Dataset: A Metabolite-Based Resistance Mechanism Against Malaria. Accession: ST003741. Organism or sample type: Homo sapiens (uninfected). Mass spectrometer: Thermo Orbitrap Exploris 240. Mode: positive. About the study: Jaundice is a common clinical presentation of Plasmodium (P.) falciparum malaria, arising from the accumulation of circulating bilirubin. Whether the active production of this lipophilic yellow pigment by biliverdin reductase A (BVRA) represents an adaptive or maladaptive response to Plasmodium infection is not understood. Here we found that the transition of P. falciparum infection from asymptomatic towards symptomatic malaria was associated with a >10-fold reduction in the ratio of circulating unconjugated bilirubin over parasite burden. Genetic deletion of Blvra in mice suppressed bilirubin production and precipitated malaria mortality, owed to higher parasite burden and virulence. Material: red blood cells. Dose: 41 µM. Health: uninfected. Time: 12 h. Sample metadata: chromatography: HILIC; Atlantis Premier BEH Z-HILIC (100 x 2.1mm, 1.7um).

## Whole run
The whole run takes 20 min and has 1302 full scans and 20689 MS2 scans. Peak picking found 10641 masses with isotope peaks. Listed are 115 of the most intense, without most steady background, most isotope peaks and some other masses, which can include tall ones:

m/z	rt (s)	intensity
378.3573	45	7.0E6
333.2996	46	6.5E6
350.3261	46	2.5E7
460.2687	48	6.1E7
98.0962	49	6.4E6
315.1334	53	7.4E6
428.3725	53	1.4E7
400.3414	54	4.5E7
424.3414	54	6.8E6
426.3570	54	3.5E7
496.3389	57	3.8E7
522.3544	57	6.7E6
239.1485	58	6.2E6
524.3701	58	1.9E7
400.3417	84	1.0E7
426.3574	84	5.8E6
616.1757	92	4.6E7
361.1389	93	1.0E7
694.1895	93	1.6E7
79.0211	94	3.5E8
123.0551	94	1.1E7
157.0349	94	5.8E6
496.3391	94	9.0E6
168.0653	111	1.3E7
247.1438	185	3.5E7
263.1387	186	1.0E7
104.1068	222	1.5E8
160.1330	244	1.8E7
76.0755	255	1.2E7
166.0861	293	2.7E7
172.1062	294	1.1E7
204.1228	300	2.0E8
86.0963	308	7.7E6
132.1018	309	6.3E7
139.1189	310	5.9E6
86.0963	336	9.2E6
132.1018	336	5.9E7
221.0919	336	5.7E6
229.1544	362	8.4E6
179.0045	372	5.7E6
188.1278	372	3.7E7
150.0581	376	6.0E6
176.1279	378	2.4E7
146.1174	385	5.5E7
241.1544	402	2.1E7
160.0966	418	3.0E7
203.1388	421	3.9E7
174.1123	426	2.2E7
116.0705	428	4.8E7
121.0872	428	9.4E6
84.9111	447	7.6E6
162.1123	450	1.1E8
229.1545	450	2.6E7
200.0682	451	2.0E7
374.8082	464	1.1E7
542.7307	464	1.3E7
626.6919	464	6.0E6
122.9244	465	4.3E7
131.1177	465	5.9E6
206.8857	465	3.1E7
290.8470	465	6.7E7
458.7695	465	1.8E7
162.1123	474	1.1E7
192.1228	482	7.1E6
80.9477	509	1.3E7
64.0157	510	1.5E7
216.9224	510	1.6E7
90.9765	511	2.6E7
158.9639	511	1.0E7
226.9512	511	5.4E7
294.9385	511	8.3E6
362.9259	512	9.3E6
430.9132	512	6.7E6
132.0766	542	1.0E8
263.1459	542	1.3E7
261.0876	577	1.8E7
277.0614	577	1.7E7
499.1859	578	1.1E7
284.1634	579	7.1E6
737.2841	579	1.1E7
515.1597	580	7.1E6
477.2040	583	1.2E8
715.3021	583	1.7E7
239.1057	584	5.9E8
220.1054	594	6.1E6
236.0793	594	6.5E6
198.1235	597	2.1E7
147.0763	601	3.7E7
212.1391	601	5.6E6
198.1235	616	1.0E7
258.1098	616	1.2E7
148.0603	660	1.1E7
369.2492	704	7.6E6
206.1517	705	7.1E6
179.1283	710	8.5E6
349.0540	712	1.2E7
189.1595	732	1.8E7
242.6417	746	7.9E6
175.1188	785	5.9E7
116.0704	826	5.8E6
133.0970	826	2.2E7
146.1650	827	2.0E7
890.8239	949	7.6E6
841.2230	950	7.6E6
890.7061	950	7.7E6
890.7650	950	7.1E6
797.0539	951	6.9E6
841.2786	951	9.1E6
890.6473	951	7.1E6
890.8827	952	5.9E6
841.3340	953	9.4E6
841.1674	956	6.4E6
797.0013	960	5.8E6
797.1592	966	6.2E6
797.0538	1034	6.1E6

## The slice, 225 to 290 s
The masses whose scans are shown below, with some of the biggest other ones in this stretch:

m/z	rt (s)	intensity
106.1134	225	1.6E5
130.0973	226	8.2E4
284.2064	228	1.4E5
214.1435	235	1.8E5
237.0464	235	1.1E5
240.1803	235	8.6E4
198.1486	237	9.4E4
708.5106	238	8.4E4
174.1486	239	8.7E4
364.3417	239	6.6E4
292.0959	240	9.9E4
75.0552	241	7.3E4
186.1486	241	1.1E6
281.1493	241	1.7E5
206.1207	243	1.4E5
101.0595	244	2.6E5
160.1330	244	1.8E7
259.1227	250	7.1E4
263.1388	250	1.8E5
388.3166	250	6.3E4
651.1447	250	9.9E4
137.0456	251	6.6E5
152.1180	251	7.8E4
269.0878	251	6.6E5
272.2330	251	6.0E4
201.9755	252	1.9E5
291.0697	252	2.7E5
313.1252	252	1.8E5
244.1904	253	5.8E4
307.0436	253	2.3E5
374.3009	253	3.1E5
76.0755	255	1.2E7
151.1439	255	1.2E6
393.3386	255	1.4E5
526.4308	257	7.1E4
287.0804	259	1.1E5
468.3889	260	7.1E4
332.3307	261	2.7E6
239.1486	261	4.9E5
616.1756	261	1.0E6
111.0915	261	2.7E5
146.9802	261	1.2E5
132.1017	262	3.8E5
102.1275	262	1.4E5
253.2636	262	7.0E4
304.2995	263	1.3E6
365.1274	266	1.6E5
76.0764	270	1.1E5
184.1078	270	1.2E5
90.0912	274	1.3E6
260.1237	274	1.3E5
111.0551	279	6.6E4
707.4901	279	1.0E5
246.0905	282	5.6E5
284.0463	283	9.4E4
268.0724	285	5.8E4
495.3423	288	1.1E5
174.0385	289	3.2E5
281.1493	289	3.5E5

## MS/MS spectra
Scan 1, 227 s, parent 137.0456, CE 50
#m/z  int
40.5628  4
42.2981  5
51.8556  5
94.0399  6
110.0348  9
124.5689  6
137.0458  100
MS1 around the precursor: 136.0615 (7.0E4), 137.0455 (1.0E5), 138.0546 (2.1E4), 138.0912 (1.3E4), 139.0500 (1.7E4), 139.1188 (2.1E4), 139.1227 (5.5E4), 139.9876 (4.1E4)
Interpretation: Composition C5H5N4O+; not identified further. A better scan would help confirm this.

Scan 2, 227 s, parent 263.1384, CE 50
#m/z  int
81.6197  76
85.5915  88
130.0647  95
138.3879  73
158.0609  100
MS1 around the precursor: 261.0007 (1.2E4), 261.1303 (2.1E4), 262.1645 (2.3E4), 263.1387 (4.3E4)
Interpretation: Composition C14H19N2O3+; not identified further. A better scan would help confirm this. Much of the strong signal is not assigned to this ion.

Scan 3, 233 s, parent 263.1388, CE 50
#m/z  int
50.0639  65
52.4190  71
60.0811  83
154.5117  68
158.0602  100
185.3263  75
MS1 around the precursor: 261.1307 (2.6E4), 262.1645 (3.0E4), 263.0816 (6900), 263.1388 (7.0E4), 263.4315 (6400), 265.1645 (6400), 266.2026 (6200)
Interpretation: Best ion formula, uncertain: C14H19N2O3+. A better scan would help confirm this. Much of the strong signal is not assigned to this ion.

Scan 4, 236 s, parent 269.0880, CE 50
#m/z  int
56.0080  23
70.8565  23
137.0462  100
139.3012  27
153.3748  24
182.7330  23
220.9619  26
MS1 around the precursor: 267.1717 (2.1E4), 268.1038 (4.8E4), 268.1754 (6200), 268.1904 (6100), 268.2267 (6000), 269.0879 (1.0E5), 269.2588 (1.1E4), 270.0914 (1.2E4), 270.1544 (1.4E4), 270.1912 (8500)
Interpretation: Best ion formula, uncertain: C10H13N4O5+. Much of the strong signal is not assigned to this ion.

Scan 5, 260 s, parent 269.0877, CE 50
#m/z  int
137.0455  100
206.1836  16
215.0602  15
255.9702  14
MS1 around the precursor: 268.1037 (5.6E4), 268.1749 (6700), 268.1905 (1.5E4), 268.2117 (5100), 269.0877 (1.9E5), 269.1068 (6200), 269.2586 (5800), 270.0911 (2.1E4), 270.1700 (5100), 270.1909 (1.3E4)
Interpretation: Composition C10H13N4O5+; not identified further. Estimated probability 0.95.
Assigned peaks:
  m/z 137.0455 C5H5N4O+ (loss of C5H8O4)
Possible structures for C10H12N4O5 [M+H]+ (probability):
  Inosine, O=c1nc[nH]c2c1ncn2C1OC(CO)C(O)C1O 37%
  Allopurinol riboside, OCC1OC(n2ncc3c(O)ncnc32)C(O)C1O 6%
  not listed 57%

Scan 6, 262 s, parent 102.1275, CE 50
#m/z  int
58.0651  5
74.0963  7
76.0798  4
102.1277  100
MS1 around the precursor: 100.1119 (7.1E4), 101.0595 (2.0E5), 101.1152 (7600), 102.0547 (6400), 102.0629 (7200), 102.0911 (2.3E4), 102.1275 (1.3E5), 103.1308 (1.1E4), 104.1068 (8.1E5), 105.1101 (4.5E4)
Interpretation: Ion C6H16N+, likely [M+H]+ of C6H15N; structure open. Estimated probability 0.83. Class: Organonitrogen compounds.
Assigned peaks:
  m/z 102.1277 C6H16N+ precursor
  m/z 74.0963 C4H12N+ (loss of C2H4)
  m/z 58.0651 C3H8N+ (loss of C3H8)
Possible structures for C6H15N [M+H]+ (probability):
  Triethylamine, CCN(CC)CC 41%
  hexylamine, CCCCCCN 16%
  not listed 43%

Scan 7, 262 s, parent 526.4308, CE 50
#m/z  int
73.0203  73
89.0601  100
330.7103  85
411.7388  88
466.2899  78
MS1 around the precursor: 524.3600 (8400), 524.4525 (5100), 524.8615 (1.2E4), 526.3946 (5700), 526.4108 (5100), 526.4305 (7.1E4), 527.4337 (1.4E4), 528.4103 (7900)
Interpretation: Best ion formula, uncertain: C27H60NO8+. A better scan would help confirm this. Much of the strong signal is not assigned to this ion.

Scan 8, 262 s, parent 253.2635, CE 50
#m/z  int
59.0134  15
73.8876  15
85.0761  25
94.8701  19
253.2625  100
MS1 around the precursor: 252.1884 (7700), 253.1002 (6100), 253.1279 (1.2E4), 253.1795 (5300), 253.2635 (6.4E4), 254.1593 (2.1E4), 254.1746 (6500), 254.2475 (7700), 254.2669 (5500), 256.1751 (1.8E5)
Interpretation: Composition C16H33N2+; not identified further. A better scan would help confirm this.

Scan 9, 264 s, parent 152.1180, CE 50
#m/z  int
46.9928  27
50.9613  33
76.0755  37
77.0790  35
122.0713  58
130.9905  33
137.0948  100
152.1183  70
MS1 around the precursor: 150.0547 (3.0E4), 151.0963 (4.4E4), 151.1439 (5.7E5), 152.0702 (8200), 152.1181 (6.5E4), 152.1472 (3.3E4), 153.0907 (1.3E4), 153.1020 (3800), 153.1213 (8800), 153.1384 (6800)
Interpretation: Ion C8H14N3+, likely [M+H]+ of C8H13N3; structure open.

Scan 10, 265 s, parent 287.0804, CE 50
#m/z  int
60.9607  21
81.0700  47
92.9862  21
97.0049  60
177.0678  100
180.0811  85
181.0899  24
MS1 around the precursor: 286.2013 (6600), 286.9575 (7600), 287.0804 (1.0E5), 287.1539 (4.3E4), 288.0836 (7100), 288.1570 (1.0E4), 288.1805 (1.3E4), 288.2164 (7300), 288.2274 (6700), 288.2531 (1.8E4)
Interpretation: Best ion formula, uncertain: C9H21O6P2+. Estimated probability 0.70.
Assigned peaks:
  m/z 177.0678 C7H14O3P+ (loss of C2H7O3P)
  m/z 97.0049 CH6O3P+ (loss of C8H15O3P)
  m/z 81.0700 C6H9+
Possible structures for C9H20O6P2 [M+H]+ (probability):
  CCC1(COP(C)(=O)OC)COP(C)(=O)OC1 37%
  not listed 63%

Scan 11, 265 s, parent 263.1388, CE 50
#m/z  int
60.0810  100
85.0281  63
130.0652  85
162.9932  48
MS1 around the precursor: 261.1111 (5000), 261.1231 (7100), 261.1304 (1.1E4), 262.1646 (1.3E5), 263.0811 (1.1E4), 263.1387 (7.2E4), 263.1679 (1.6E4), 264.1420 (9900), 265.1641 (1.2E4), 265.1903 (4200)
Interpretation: Best ion formula, uncertain: C14H19N2O3+. A better scan would help confirm this. Estimated probability 0.70.
Assigned peaks:
  m/z 130.0652 C9H8N+ (loss of C5H11NO3)
  m/z 85.0281 C4H5O2+ (loss of C10H14N2O)
  m/z 60.0810 C3H10N+

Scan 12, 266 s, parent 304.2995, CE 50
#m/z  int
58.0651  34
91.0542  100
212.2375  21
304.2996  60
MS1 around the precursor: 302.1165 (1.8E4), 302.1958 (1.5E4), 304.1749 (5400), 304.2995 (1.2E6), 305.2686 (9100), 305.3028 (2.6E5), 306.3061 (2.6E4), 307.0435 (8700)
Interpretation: Composition C21H38N+; not identified further. Estimated probability 1.00.
Assigned peaks:
  m/z 304.2996 C21H38N+ precursor
  m/z 212.2375 C14H30N+ (loss of C7H8)
  m/z 91.0542 C7H7+
  m/z 58.0651 C3H8N+

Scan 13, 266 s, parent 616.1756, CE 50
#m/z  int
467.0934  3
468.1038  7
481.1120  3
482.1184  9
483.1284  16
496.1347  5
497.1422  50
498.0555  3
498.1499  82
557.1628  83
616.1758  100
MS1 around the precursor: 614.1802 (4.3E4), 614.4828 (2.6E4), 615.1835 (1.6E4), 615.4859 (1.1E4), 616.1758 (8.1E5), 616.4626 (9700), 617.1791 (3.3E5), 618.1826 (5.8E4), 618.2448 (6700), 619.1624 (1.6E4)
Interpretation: Tentative formulas, best first: C24H36NNaO14P+, score 0.10.

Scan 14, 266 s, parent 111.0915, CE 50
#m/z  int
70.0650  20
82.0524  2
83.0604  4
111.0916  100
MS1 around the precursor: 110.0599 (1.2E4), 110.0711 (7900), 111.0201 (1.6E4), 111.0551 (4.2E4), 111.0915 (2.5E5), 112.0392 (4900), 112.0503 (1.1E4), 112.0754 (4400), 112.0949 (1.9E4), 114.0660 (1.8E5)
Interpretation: Composition C6H11N2+; not identified further. Estimated probability 1.00.
Assigned peaks:
  m/z 111.0916 C6H11N2+ precursor
  m/z 83.0604 C4H7N2+ (loss of C2H4)
  m/z 70.0650 C4H8N+ (loss of C2H3N)

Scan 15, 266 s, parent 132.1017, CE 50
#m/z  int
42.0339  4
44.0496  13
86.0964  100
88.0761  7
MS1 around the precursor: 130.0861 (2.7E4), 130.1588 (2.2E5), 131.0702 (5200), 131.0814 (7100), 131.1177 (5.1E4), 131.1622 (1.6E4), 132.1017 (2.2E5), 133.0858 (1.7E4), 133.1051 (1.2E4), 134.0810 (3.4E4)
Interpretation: Ion C6H14NO2+, likely [M+H]+ of C6H13NO2; structure open. Estimated probability 0.87.
Assigned peaks:
  m/z 88.0761 C4H10NO+ (loss of C2H4O)
  m/z 86.0964 C5H12N+ (loss of CH2O2)
  m/z 44.0496 C2H6N+ (loss of C4H8O2)
  m/z 42.0339 C2H4N+ (loss of C4H10O2)
Possible structures for C6H13NO2 [M+H]+ (probability):
  Leucine, CC(C)CC(N)C(=O)O 34%
  not listed 66%

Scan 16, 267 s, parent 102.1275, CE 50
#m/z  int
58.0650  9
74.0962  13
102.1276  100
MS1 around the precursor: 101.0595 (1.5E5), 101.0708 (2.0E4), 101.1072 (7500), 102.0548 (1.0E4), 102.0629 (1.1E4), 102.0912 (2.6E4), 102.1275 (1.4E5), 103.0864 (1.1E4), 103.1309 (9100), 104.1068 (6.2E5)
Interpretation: Ion C6H16N+, likely [M+H]+ of C6H15N; structure open. Estimated probability 0.91.
Assigned peaks:
  m/z 102.1276 C6H16N+ precursor
  m/z 74.0962 C4H12N+ (loss of C2H4)
  m/z 58.0650 C3H8N+ (loss of C3H8)
Possible structures for C6H15N [M+H]+ (probability):
  Triethylamine, CCN(CC)CC 45%
  not listed 55%

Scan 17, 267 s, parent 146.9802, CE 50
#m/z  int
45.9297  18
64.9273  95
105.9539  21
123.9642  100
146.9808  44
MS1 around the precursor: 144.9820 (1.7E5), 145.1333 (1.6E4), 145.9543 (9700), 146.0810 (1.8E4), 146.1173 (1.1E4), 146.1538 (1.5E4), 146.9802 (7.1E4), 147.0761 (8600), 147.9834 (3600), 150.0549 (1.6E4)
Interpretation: Reads as inorganic or metal-containing ion. Estimated probability 0.80.

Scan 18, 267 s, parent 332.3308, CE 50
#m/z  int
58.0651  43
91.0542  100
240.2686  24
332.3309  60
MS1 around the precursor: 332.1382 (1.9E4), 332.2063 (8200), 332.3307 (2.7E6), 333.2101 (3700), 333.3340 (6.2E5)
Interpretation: Benzyl-dimethyl-tetradecylammonium, CCCCCCCCCCCCCC[N+](C)(C)Cc1ccccc1 or a close isomer (C23H42N, [M]+). Estimated probability 0.97.
Assigned peaks:
  m/z 332.3309 C23H42N+ precursor
  m/z 240.2686 C16H34N+ (loss of C7H8)
  m/z 91.0542 C7H7+
  m/z 58.0651 C3H8N+

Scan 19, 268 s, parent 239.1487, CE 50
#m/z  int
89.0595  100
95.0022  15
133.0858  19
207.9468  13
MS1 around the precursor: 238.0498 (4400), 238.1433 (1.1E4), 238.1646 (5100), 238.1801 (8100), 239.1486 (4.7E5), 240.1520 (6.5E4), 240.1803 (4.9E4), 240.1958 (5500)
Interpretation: [M+H]+ of C10H22O6; best candidate, uncertain: pentaethylene glycol, OCCOCCOCCOCCOCCO. Estimated probability 0.52.
Assigned peaks:
  m/z 133.0858 C6H13O3+ (loss of C4H10O3)
  m/z 89.0595 C4H9O2+ (loss of C6H14O4)
Possible structures for C10H22O6 [M+H]+ (probability):
  pentaethylene glycol, OCCOCCOCCOCCOCCO 52%
  not listed 48%

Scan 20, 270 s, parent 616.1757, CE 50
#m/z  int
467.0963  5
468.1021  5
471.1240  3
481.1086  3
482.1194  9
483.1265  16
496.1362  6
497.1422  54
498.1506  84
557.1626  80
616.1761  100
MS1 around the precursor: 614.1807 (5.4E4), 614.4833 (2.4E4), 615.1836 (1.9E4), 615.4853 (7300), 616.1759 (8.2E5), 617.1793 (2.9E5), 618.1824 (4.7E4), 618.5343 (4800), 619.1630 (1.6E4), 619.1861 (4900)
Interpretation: Tentative formulas, best first: C24H36NNaO14P+, score 0.36.

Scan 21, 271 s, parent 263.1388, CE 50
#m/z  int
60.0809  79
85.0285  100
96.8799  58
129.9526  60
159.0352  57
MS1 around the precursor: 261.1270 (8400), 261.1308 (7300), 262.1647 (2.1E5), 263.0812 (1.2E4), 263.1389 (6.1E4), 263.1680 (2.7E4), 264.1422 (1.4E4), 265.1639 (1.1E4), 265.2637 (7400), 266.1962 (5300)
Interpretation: Best ion formula, uncertain: C14H19N2O3+. Estimated probability 0.60.
Assigned peaks:
  m/z 85.0285 C4H5O2+ (loss of C10H14N2O)
  m/z 60.0809 C3H10N+

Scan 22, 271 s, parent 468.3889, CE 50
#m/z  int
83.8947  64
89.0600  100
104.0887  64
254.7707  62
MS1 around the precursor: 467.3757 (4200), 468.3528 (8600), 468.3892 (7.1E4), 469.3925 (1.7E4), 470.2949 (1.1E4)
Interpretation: Best ion formula, uncertain: C24H54NO7+. Much of the strong signal is not assigned to this ion.

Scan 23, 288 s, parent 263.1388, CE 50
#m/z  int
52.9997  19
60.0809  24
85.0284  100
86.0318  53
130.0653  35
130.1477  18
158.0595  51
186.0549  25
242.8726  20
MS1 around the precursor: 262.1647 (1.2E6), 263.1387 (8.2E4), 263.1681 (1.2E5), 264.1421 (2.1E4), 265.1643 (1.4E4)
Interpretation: Best ion formula, uncertain: C14H19N2O3+. A better scan would help confirm this. Estimated probability 0.84. The spectrum may be mixed.
Assigned peaks:
  m/z 186.0549 C11H8NO2+
  m/z 158.0595 C10H8NO+ (loss of C4H11NO2)
  m/z 130.0653 C9H8N+ (loss of C5H11NO3)
  m/z 85.0284 C4H5O2+ (loss of C10H14N2O)
  m/z 60.0809 C3H10N+

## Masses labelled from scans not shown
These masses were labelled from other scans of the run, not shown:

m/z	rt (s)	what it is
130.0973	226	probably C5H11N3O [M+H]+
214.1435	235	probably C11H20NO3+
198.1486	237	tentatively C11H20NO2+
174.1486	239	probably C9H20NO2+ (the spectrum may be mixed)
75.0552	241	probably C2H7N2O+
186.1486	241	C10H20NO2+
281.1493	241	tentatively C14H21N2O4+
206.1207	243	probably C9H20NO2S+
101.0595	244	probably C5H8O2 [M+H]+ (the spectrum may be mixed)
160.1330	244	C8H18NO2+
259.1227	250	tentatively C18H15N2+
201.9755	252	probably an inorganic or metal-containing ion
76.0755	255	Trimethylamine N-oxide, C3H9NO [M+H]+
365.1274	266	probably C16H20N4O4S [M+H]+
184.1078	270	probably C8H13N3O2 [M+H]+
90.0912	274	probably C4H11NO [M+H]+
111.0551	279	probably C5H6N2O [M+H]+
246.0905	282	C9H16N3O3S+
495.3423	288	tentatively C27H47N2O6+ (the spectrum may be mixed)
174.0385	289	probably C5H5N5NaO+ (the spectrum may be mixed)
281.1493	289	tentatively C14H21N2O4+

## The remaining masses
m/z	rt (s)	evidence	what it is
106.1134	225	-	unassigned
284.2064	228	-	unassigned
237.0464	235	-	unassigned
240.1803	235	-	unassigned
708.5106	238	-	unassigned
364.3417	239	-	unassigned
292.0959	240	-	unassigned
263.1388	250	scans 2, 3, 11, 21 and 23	probably C14H19N2O3+ (the spectrum may be mixed)
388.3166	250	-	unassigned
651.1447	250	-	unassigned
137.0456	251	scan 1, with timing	C5H5N4O+, probably an in-source fragment of the molecule that gives 269.0878 (tentatively C10H12N4O5)
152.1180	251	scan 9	probably C8H13N3 [M+H]+
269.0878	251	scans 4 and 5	tentatively C10H13N4O5+ (the spectrum may be mixed), which with 291.0697, 307.0436 and 137.0456 fits [M+H]+ of C10H12N4O5
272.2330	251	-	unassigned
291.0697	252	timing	probably [M+Na]+ of the molecule that gives 269.0878 (tentatively C10H12N4O5)
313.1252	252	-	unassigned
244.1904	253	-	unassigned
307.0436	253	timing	probably [M+K]+ of the molecule that gives 269.0878 (tentatively C10H12N4O5)
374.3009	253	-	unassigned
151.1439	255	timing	probably [2M+H]+ of the molecule that gives 76.0755 (Trimethylamine N-oxide)
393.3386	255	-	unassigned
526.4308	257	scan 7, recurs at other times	tentatively C27H60NO8+ (the spectrum may be mixed) (perhaps background, or a peak's tail)
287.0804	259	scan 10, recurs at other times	tentatively C9H21O6P2+ (perhaps background, or a peak's tail)
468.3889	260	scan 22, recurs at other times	tentatively C24H54NO7+ (the spectrum may be mixed) (perhaps background, or a peak's tail)
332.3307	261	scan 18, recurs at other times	Benzyl-dimethyl-tetradecylammonium or an isomer, C23H42N [M]+, usually a lab contaminant (perhaps background, or a peak's tail)
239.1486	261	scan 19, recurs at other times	tentatively pentaethylene glycol, C10H22O6 [M+H]+, usually a lab contaminant (perhaps background, or a peak's tail)
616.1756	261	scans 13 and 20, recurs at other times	unassigned (perhaps background, or a peak's tail)
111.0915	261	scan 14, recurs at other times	C6H11N2+ (perhaps background, or a peak's tail)
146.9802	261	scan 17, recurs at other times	probably an inorganic or metal-containing ion (perhaps background, or a peak's tail)
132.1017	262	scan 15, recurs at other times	probably C6H13NO2 [M+H]+ (perhaps background, or a peak's tail)
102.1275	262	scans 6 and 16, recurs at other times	probably C6H15N [M+H]+ (perhaps background, or a peak's tail)
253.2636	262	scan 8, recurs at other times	probably C16H33N2+ (perhaps background, or a peak's tail)
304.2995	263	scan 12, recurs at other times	C21H38N+ (perhaps background, or a peak's tail)
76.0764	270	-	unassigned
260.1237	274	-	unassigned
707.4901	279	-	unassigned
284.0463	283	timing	probably [M+K]+ of the molecule that gives 246.0905 (C9H15N3O3S)
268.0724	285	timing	probably [M+Na]+ of the molecule that gives 246.0905 (C9H15N3O3S)

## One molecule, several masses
- At 251 s, 4 masses probably come from one molecule, C10H12N4O5: 269.0878 [M+H]+, 291.0697 [M+Na]+, 307.0436 [M+K]+ and 137.0456 fragment.
- At 255 s, 2 masses probably come from one molecule, Trimethylamine N-oxide (C3H9NO): 76.0755 [M+H]+ and 151.1439 [2M+H]+.
- At 282 s, 3 masses probably come from one molecule, C9H15N3O3S: 246.0905 [M+H]+, 268.0724 [M+Na]+ and 284.0463 [M+K]+.